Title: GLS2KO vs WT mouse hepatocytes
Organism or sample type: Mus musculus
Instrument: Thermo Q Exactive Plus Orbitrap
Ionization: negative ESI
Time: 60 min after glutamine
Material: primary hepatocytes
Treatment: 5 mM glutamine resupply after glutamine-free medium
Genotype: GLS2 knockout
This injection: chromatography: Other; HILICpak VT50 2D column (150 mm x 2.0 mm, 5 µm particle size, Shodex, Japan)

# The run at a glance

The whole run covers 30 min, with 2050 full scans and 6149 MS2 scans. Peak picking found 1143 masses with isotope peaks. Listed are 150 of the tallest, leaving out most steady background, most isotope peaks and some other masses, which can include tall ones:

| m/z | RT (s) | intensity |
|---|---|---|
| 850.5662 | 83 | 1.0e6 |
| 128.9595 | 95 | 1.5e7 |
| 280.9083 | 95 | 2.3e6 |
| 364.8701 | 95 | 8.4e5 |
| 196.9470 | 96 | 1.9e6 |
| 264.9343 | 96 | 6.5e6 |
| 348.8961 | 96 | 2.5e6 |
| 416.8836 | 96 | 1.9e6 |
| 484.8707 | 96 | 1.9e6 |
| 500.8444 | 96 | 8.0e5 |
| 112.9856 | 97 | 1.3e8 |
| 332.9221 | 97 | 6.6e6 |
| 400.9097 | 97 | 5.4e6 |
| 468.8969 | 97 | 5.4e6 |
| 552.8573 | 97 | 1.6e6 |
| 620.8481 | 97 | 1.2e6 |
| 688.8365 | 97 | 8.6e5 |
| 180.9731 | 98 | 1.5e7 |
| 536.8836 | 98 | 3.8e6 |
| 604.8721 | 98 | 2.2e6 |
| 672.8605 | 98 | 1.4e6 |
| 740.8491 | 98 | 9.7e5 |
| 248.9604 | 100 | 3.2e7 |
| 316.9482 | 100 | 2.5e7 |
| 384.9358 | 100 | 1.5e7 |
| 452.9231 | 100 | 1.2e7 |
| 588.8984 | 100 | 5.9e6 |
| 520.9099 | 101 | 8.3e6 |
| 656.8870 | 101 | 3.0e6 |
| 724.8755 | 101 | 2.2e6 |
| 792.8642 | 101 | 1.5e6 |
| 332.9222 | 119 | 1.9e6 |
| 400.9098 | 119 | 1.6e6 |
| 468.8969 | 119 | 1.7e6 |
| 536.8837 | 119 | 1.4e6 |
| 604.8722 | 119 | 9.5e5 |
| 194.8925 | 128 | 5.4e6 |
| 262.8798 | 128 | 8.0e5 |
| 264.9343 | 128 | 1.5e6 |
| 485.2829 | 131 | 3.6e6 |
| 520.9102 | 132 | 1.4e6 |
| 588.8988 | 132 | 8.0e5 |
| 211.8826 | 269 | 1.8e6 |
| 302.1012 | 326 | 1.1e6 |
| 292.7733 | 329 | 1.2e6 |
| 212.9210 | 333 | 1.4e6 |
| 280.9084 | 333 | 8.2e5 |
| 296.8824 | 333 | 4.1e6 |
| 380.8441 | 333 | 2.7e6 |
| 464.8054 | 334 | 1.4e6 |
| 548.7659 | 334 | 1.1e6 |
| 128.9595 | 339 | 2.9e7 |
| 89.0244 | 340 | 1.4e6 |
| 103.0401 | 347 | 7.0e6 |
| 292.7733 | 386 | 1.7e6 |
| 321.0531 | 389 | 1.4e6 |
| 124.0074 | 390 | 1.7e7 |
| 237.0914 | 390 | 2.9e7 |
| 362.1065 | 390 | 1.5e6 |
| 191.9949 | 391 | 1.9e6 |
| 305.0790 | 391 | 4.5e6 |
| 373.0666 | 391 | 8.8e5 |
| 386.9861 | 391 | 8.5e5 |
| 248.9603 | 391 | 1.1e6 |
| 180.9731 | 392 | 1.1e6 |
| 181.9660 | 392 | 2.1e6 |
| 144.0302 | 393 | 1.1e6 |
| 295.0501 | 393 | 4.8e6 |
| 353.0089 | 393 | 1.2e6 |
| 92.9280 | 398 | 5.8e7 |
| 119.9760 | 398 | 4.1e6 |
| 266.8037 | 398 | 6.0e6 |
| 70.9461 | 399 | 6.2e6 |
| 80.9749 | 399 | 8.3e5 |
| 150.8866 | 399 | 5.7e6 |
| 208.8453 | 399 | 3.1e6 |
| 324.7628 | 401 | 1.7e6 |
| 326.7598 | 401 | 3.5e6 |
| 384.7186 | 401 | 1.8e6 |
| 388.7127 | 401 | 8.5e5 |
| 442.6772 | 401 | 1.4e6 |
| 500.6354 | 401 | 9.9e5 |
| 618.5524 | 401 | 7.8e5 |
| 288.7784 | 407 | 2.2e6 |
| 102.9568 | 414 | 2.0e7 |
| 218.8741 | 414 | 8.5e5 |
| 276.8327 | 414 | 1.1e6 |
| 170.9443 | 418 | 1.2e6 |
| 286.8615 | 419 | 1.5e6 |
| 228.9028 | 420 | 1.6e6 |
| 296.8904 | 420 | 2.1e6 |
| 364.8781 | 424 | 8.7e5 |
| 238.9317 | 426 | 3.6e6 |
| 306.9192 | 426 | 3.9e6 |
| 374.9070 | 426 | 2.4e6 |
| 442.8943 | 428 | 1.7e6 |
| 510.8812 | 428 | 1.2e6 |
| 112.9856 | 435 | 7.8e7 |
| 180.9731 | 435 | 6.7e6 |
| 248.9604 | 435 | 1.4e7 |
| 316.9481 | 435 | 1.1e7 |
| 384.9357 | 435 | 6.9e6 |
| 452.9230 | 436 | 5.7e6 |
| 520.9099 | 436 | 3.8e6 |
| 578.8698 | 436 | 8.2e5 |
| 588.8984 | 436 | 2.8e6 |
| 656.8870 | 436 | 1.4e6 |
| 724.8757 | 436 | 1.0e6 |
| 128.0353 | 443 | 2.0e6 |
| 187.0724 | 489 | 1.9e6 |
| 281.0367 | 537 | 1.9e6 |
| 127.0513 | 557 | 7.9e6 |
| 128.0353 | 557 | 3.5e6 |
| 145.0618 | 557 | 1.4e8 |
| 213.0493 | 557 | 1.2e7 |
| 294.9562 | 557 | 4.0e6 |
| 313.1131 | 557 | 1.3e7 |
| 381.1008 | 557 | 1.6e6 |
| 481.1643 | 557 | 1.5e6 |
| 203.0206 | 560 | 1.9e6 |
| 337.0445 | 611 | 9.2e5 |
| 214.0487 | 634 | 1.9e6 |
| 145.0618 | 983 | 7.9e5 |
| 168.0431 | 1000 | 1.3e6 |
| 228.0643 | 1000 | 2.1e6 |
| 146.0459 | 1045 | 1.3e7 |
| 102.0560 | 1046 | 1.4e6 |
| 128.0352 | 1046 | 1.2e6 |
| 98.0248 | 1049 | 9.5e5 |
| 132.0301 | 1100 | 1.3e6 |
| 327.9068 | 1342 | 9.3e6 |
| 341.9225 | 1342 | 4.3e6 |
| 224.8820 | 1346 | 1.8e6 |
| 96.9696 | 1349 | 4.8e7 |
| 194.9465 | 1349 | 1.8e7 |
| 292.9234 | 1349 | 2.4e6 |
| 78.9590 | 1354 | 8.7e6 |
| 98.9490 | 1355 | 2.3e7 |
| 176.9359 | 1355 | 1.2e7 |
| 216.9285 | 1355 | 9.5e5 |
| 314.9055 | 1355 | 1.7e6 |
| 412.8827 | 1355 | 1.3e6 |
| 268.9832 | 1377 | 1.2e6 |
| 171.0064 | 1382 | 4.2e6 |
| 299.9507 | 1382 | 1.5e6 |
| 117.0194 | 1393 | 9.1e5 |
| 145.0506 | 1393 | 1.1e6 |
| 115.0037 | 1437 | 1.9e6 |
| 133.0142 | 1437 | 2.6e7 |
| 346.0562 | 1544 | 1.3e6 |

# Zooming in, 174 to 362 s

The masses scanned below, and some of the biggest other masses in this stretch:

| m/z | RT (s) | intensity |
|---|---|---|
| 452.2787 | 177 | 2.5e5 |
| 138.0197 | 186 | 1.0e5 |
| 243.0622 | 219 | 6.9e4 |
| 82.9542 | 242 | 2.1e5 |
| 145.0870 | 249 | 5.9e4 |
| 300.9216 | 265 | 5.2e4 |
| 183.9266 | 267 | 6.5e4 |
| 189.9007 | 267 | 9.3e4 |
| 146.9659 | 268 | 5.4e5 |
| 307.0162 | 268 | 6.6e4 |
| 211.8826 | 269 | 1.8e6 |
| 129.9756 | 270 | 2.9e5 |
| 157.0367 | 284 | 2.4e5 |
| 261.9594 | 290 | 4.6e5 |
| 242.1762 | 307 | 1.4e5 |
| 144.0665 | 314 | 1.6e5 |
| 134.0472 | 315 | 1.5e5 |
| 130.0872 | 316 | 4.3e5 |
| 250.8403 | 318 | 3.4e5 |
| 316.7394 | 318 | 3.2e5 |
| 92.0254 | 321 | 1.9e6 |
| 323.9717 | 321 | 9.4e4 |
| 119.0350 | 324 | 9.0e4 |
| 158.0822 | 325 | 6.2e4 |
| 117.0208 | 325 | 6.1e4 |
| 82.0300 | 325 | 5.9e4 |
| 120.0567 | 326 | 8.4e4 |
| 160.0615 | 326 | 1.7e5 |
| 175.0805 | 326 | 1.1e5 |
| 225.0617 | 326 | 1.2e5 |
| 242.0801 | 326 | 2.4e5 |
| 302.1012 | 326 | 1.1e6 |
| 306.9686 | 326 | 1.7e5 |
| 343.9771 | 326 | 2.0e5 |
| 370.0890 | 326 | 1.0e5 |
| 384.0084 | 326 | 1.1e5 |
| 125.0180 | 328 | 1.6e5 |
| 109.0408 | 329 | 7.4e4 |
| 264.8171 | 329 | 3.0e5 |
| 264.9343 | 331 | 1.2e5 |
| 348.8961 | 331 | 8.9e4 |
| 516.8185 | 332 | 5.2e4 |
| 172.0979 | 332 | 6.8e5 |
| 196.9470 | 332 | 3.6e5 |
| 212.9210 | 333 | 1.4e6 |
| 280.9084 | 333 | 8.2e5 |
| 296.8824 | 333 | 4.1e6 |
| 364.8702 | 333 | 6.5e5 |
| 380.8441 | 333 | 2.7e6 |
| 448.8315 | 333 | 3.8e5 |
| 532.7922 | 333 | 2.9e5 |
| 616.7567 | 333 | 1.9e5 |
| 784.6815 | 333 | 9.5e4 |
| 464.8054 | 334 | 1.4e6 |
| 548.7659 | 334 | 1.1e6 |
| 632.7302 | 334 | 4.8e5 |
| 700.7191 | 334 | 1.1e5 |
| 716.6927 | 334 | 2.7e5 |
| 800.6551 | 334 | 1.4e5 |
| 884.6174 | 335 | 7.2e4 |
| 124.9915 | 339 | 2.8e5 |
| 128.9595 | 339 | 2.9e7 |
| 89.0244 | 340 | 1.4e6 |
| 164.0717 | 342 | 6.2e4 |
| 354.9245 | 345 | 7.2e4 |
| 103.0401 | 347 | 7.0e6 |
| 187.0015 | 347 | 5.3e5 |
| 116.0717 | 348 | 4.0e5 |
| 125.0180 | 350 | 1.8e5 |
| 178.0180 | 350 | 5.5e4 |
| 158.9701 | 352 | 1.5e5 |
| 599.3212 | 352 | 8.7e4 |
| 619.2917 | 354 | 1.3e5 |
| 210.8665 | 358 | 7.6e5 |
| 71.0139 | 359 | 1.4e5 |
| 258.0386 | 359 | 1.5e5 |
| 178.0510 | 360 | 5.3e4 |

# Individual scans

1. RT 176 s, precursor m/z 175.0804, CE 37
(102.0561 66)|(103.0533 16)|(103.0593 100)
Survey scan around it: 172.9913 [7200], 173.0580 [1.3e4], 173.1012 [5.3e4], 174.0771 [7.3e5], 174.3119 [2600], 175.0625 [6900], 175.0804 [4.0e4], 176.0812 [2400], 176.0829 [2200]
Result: Ion C8H15O2S-, likely [M-H]- of C8H16O2S; structure open.
Ranked candidates for C8H16O2S [M-H]-:
- 3-(3-methylbutylsulfanyl)propanoic acid, CC(C)CCSCCC(=O)O, p=0.18
- 3-pentylsulfanylpropanoic acid, CCCCCSCCC(=O)O, p=0.15
- none of these, p=0.67
Peak assignments:
- 103.0593: C5H11S- loss of C3H4O2

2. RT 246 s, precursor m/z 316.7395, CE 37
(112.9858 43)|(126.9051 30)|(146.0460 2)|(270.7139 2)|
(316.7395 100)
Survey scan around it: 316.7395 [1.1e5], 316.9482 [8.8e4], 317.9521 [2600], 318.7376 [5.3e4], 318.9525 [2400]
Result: Reads as inorganic or metal-containing ion.

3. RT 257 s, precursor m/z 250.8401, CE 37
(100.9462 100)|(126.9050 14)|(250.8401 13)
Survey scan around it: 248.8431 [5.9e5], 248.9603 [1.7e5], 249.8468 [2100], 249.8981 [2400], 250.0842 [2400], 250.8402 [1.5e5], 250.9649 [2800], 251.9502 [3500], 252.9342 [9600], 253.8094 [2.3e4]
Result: Reads as inorganic or metal-containing ion.

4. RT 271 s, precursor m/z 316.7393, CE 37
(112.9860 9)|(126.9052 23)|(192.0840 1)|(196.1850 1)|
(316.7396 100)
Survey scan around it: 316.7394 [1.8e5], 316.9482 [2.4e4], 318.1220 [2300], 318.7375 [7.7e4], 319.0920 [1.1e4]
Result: Reads as inorganic or metal-containing ion.

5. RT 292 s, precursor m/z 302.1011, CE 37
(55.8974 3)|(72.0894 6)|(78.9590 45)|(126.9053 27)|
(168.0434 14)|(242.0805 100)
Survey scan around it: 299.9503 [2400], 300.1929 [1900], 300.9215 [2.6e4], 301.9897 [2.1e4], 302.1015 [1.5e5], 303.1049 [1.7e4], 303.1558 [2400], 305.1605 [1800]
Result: Ion formula C9H21NO8P-; adduct and structure open.
Ranked candidates:
- Glycero-3-phosphocholine, C[N+](C)(C)CCOP(=O)([O-])OCC(O)CO as [M+HCOO]-, p=0.28
- CN(C)CCOP(=O)(O)OCC(O)CO as [M+CH3COO]-, p=0.09
- beta-glycerylphosphocholine, C[N+](C)(C)CCOP(=O)([O-])OC(CO)CO as [M+HCOO]-, p=0.05
- none of these, p=0.58
Peak assignments:
- 78.9590: O3P-
- 168.0434: C4H11NO4P- loss of C5H10O4
- 242.0805: C7H17NO6P- loss of C2H4O2

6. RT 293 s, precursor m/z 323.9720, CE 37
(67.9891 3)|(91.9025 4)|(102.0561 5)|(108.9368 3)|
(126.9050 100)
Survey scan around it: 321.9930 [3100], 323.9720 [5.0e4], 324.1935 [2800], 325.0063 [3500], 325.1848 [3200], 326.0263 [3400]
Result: Reads as inorganic or metal-containing ion.

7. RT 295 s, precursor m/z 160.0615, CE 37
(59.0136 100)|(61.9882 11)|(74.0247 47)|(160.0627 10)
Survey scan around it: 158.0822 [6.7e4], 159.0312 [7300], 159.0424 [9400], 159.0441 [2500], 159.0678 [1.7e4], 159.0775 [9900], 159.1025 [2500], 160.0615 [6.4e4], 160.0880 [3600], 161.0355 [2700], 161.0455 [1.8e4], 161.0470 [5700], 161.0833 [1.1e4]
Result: Ion formula C6H10NO4-; adduct and structure open.
Peak assignments:
- 59.0136: C2H3O2- loss of C4H7NO2
- 74.0247: C2H4NO2- loss of C4H6O2
- 160.0627: precursor

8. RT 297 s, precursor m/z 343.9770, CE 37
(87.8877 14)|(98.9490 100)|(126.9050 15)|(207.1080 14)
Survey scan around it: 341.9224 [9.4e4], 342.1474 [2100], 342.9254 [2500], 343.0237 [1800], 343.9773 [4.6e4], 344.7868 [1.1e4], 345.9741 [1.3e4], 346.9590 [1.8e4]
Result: Reads as inorganic or metal-containing ion.

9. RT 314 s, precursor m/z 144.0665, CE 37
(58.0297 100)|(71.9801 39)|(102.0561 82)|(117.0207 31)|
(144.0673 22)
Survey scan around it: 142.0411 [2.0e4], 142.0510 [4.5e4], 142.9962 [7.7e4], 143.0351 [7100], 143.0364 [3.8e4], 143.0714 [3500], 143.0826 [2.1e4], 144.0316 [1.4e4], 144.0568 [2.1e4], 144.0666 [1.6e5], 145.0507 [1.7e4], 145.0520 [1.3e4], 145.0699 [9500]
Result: Ion C6H10NO3-, likely [M-H]- of C6H11NO3; structure open. Class: Carboxylic acids and derivatives.
Ranked candidates for C6H11NO3 [M-H]-:
- 4-acetamidobutanoate, CC(=O)NCCCC(=O)O, p=0.31
- 3-acetamidobutanoic acid, CC(=O)NC(C)CC(=O)O, p=0.12
- 2-acetamidobutanoic acid, CCC(NC(C)=O)C(=O)O, p=0.06
- none of these, p=0.51
Peak assignments:
- 58.0297: C2H4NO- loss of C4H6O2
- 102.0561: C4H8NO2- loss of C2H2O
- 144.0673: precursor

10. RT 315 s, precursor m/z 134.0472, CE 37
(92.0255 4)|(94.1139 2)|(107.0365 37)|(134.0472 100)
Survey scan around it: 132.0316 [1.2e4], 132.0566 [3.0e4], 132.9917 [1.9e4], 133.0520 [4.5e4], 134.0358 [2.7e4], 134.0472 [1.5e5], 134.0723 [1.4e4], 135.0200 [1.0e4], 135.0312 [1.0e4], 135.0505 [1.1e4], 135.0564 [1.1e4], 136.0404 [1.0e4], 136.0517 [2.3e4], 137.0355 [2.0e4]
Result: Ion formula C5H4N5-; adduct and structure open.
Peak assignments:
- 92.0255: C4H2N3- loss of CH2N2
- 107.0365: C4H3N4- loss of HCN
- 134.0472: precursor

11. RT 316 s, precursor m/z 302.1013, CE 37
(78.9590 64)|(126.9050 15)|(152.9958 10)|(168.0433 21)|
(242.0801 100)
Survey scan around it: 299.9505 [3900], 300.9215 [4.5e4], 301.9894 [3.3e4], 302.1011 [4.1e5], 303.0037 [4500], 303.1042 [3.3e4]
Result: Ion formula C9H21NO8P-; adduct and structure open.
Ranked candidates:
- Glycero-3-phosphocholine, C[N+](C)(C)CCOP(=O)([O-])OCC(O)CO as [M+HCOO]-, p=0.28
- CN(C)CCOP(=O)(O)OCC(O)CO as [M+CH3COO]-, p=0.09
- beta-glycerylphosphocholine, C[N+](C)(C)CCOP(=O)([O-])OC(CO)CO as [M+HCOO]-, p=0.05
- none of these, p=0.58
Peak assignments:
- 78.9590: O3P-
- 152.9958: C3H6O5P- loss of C6H15NO3
- 168.0433: C4H11NO4P- loss of C5H10O4
- 242.0801: C7H17NO6P- loss of C2H4O2

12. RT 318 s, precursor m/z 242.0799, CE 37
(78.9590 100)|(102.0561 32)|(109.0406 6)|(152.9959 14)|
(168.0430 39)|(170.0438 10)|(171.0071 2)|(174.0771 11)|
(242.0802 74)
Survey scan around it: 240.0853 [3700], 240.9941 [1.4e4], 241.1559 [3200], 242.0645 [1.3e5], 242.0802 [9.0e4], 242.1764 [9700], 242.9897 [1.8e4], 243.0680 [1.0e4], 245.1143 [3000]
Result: This mass peaks at the same time as that of scan 5, whose fragments include this mass, so it may be a piece broken off in the ion source. From this scan alone: Ion formula C7H17NO6P-; adduct and structure open.
Peak assignments:
- 78.9590: O3P- loss of C7H17NO3
- 102.0561: C4H8NO2- loss of C3H9O4P
- 152.9959: C3H6O5P- loss of C4H11NO
- 168.0430: C4H11NO4P- loss of C3H6O2
- 242.0802: precursor

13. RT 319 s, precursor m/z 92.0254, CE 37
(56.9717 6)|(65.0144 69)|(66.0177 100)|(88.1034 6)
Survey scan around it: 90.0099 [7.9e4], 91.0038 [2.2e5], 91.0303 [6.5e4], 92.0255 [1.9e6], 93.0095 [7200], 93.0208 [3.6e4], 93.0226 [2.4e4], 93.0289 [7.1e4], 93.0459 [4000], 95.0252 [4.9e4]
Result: Ion C4H2N3-, likely [M-H]- of C4H3N3; structure open. Much of the strong signal is not assigned to this ion.

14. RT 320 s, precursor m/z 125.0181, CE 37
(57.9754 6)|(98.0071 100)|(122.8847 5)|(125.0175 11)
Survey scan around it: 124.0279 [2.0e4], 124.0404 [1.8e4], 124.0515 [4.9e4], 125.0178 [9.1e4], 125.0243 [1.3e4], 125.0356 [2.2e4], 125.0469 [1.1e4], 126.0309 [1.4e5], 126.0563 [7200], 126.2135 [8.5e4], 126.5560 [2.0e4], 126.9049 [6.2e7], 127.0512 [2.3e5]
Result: Ion C5H5N2S-, likely [M-H]- of C5H6N2S; structure open.
Ranked candidates for C5H6N2S [M-H]-:
- 2-isothiocyanato-2-methylpropanenitrile, CC(C)(C#N)N=C=S, p=0.07
- CCC(C#N)SC#N (in silico), p=0.04
- none of these, p=0.89
Peak assignments:
- 57.9754: CNS- loss of C4H5N
- 98.0071: C4H4NS- loss of HCN
- 125.0175: precursor

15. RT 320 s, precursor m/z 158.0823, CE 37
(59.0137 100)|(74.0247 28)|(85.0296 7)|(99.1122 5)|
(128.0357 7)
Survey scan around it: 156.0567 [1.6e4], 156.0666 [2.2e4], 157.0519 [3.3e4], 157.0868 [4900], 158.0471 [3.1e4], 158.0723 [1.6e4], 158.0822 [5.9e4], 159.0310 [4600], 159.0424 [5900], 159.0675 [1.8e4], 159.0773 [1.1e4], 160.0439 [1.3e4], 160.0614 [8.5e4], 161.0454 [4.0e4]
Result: Ion C7H12NO3-, likely [M-H]- of C7H13NO3; structure open.
Peak assignments:
- 59.0137: C2H3O2- loss of C5H9NO
- 74.0247: C2H4NO2- loss of C5H8O
- 85.0296: C4H5O2- loss of C3H7NO
- 128.0357: C5H6NO3- loss of C2H6

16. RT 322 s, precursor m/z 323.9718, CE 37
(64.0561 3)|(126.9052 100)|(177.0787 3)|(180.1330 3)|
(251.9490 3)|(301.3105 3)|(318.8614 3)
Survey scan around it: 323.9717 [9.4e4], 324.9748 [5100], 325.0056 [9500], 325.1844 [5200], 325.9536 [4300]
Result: Reads as inorganic or metal-containing ion.

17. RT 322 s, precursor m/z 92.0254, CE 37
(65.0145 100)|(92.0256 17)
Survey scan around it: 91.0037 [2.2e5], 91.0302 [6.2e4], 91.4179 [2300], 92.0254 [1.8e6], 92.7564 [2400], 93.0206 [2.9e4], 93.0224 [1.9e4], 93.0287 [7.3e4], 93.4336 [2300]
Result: Ion C4H2N3-, likely [M-H]- of C4H3N3; structure open.
Ranked candidates for C4H3N3 [M-H]-:
- 2-(aminomethylidene)propanedinitrile, N#CC(C#N)=CN, p=0.42
- 1H-pyrazole-3-carbonitrile, N#Cc1cc[nH]n1, p=0.08
- 1H-pyrazole-4-carbonitrile, N#Cc1cn[nH]c1, p=0.04
- none of these, p=0.46
Peak assignments:
- 65.0145: C3HN2- loss of HCN
- 92.0256: precursor

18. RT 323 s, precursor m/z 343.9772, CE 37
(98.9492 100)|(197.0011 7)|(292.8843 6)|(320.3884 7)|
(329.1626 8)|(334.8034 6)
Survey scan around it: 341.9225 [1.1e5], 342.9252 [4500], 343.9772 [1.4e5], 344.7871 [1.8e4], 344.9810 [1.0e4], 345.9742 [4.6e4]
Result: Reads as inorganic or metal-containing ion.

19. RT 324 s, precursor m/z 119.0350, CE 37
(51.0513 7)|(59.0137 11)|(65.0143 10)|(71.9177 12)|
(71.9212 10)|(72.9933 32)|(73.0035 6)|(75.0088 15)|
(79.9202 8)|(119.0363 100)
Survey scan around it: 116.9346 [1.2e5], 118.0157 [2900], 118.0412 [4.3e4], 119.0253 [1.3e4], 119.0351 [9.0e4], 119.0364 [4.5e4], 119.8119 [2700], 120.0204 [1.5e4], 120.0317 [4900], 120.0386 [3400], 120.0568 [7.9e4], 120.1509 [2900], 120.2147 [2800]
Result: Ion formula C4H7O4-; adduct and structure open.
Peak assignments:
- 59.0137: C2H3O2- loss of C2H4O2
- 72.9933: C2HO3- loss of C2H6O
- 75.0088: C2H3O3- loss of C2H4O
- 119.0363: precursor

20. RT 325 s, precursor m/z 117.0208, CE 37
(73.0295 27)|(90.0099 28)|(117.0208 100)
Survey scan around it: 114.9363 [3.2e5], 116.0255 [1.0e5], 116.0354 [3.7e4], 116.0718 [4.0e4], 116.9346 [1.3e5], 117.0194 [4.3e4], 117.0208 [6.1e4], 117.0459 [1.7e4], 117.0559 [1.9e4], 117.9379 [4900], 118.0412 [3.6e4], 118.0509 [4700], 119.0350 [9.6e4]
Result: Tentative composition C5HN4-. The spectrum may be mixed.
Peak assignments:
- 90.0099: C4N3- loss of HCN
- 117.0208: precursor

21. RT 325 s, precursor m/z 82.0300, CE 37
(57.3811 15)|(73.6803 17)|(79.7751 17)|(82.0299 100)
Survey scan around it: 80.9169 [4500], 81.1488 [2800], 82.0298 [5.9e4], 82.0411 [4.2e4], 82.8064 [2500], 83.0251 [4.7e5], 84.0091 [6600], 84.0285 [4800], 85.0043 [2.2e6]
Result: Ion formula C4H4NO-; adduct and structure open. Possibly formed in the source.

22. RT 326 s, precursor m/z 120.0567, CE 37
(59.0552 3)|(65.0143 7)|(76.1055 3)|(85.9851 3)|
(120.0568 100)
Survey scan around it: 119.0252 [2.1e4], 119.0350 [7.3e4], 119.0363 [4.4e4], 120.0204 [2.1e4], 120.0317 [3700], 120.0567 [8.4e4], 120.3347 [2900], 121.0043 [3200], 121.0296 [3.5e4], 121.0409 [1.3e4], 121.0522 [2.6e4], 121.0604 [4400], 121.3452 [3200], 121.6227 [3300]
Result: Ion C6H6N3-, likely [M-H]- of C6H7N3; structure open.

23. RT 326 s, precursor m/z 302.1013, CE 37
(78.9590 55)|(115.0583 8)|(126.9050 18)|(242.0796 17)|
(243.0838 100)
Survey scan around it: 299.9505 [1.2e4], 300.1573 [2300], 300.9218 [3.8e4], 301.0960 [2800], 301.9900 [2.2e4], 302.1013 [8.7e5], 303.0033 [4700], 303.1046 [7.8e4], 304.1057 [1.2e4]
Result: Tentative composition C9H21NO8P-. Much of the strong signal is not assigned to this ion.

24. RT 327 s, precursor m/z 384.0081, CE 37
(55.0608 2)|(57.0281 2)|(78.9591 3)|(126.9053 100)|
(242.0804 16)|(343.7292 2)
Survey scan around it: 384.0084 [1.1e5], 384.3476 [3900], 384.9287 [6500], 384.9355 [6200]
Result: Reads as inorganic or metal-containing ion.

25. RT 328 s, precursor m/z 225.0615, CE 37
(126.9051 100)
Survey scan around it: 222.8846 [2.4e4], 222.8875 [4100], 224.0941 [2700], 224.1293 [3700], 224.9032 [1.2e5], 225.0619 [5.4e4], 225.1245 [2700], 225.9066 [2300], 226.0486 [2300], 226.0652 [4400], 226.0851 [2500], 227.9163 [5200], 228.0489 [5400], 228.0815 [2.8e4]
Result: Tentative composition C7H13O8-. Much of the strong signal is not assigned to this ion. The spectrum may be mixed.

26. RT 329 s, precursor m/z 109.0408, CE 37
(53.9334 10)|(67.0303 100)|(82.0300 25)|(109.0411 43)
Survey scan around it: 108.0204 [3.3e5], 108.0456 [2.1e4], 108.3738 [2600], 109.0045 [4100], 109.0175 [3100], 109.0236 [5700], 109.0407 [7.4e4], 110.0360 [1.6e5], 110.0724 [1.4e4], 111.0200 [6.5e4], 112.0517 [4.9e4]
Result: Ion C5H5N2O-, likely [M-H]- of C5H6N2O; structure open.
Ranked candidates for C5H6N2O [M-H]-:
- 1-Acetylimidazole, CC(=O)n1ccnc1, p=0.27
- N-(1-cyanoethenyl)acetamide, C=C(C#N)NC(C)=O, p=0.03
- none of these, p=0.70
Peak assignments:
- 67.0303: C3H3N2- loss of C2H2O
- 82.0300: C4H4NO- loss of HCN
- 109.0411: precursor

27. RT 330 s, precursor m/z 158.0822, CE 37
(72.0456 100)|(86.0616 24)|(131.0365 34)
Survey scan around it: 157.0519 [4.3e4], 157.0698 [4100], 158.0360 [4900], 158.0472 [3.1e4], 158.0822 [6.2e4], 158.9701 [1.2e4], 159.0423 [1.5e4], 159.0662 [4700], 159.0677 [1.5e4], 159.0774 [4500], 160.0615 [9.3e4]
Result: Ion C7H12NO3-, likely [M-H]- of C7H13NO3; structure open.
Peak assignments:
- 72.0456: C3H6NO- loss of C4H6O2
- 86.0616: C4H8NO- loss of C3H4O2

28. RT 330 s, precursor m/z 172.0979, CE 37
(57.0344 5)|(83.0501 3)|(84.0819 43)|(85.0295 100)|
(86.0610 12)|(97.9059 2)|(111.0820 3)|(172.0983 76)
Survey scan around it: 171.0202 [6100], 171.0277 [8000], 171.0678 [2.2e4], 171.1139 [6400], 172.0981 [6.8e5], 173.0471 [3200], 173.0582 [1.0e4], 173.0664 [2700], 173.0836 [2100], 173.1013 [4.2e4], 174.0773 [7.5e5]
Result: Ion C8H14NO3-, likely [M-H]- of C8H15NO3; structure open.
Ranked candidates for C8H15NO3 [M-H]-:
- CC(C)(C(=O)O)N1CCOCC1, p=0.33
- none of these, p=0.67
Peak assignments:
- 57.0344: C3H5O- loss of C5H9NO2
- 84.0819: C5H10N- loss of C3H4O3
- 85.0295: C4H5O2- loss of C4H9NO
- 86.0610: C4H8NO- loss of C4H6O2
- 172.0983: precursor

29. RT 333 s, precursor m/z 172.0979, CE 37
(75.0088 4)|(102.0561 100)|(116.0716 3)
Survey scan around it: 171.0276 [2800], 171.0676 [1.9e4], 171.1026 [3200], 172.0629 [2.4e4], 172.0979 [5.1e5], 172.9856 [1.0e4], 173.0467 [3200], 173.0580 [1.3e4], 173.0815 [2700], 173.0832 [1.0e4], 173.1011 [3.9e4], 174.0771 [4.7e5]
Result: Ion C8H14NO3-, likely [M-H]- of C8H15NO3; structure open.
Peak assignments:
- 102.0561: C4H8NO2- loss of C4H6O

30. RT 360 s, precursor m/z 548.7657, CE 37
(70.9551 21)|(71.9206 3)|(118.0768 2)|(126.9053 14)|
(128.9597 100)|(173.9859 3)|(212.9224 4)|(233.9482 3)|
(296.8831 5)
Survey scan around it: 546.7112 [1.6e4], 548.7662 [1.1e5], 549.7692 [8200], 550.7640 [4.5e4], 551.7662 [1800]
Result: Reads as inorganic or metal-containing ion.

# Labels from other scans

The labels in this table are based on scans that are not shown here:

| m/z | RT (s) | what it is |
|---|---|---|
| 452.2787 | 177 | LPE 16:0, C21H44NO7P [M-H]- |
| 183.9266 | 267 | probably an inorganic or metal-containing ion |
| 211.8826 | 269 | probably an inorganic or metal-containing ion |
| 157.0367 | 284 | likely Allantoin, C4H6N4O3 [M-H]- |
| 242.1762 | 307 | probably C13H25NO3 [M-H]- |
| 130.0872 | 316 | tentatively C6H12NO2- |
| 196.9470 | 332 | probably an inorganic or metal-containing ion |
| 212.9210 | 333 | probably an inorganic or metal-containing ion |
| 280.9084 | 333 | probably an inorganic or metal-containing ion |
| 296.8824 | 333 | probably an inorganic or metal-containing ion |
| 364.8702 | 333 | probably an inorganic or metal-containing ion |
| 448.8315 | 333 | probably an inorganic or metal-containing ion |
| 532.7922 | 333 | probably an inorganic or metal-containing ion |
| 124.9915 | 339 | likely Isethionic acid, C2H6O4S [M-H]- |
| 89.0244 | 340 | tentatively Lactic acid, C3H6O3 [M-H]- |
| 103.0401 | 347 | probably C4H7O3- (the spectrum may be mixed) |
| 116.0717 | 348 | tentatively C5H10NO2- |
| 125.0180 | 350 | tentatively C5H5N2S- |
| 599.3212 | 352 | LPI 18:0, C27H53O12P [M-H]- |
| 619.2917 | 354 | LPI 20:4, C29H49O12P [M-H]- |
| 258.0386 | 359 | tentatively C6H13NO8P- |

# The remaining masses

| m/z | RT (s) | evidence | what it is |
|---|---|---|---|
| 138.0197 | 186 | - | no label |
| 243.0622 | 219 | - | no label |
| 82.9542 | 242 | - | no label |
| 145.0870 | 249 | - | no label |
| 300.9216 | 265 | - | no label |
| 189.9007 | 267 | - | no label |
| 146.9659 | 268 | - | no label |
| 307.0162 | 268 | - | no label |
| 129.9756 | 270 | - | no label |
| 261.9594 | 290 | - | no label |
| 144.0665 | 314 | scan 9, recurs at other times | probably C6H11NO3 [M-H]- (perhaps background, or a peak's tail) |
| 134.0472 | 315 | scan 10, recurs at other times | C5H4N5- (perhaps background, or a peak's tail) |
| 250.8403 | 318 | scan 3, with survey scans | probably an isotope peak of 248.8433 |
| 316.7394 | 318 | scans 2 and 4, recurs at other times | probably an inorganic or metal-containing ion (perhaps background, or a peak's tail) |
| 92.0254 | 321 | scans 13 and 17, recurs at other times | probably C4H3N3 [M-H]- (the spectrum may be mixed) (perhaps background, or a peak's tail) |
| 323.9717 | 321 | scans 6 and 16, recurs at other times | probably an inorganic or metal-containing ion (perhaps background, or a peak's tail) |
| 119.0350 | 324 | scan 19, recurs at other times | C4H7O4- (perhaps background, or a peak's tail) |
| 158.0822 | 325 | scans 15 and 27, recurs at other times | probably C7H13NO3 [M-H]- (perhaps background, or a peak's tail) |
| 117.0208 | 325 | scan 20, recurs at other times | tentatively C5HN4- (the spectrum may be mixed) (perhaps background, or a peak's tail) |
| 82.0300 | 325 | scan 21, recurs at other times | probably C4H4NO- (perhaps background, or a peak's tail) |
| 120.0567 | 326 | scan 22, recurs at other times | probably C6H7N3 [M-H]- (perhaps background, or a peak's tail) |
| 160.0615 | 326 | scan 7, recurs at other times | C6H10NO4- (perhaps background, or a peak's tail) |
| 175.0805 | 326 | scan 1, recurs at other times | probably C8H16O2S [M-H]- (perhaps background, or a peak's tail) |
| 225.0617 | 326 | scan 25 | tentatively C7H13O8- (the spectrum may be mixed) |
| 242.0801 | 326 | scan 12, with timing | C7H17NO6P-, probably an in-source fragment of the molecule that gives 302.1012 (C9H21NO8P-) |
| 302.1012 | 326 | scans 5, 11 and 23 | C9H21NO8P- |
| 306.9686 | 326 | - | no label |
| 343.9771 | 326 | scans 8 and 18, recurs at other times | probably an inorganic or metal-containing ion (perhaps background, or a peak's tail) |
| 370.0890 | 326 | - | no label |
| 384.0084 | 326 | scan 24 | probably an inorganic or metal-containing ion |
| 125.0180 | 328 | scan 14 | probably C5H6N2S [M-H]- |
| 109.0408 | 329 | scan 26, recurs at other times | probably C5H6N2O [M-H]- (perhaps background, or a peak's tail) |
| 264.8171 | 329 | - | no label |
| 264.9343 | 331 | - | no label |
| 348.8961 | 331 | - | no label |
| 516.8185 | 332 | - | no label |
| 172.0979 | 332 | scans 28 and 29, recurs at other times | probably C8H15NO3 [M-H]- (perhaps background, or a peak's tail) |
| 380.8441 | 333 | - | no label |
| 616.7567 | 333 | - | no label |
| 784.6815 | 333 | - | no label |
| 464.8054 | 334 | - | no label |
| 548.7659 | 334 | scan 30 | probably an inorganic or metal-containing ion |
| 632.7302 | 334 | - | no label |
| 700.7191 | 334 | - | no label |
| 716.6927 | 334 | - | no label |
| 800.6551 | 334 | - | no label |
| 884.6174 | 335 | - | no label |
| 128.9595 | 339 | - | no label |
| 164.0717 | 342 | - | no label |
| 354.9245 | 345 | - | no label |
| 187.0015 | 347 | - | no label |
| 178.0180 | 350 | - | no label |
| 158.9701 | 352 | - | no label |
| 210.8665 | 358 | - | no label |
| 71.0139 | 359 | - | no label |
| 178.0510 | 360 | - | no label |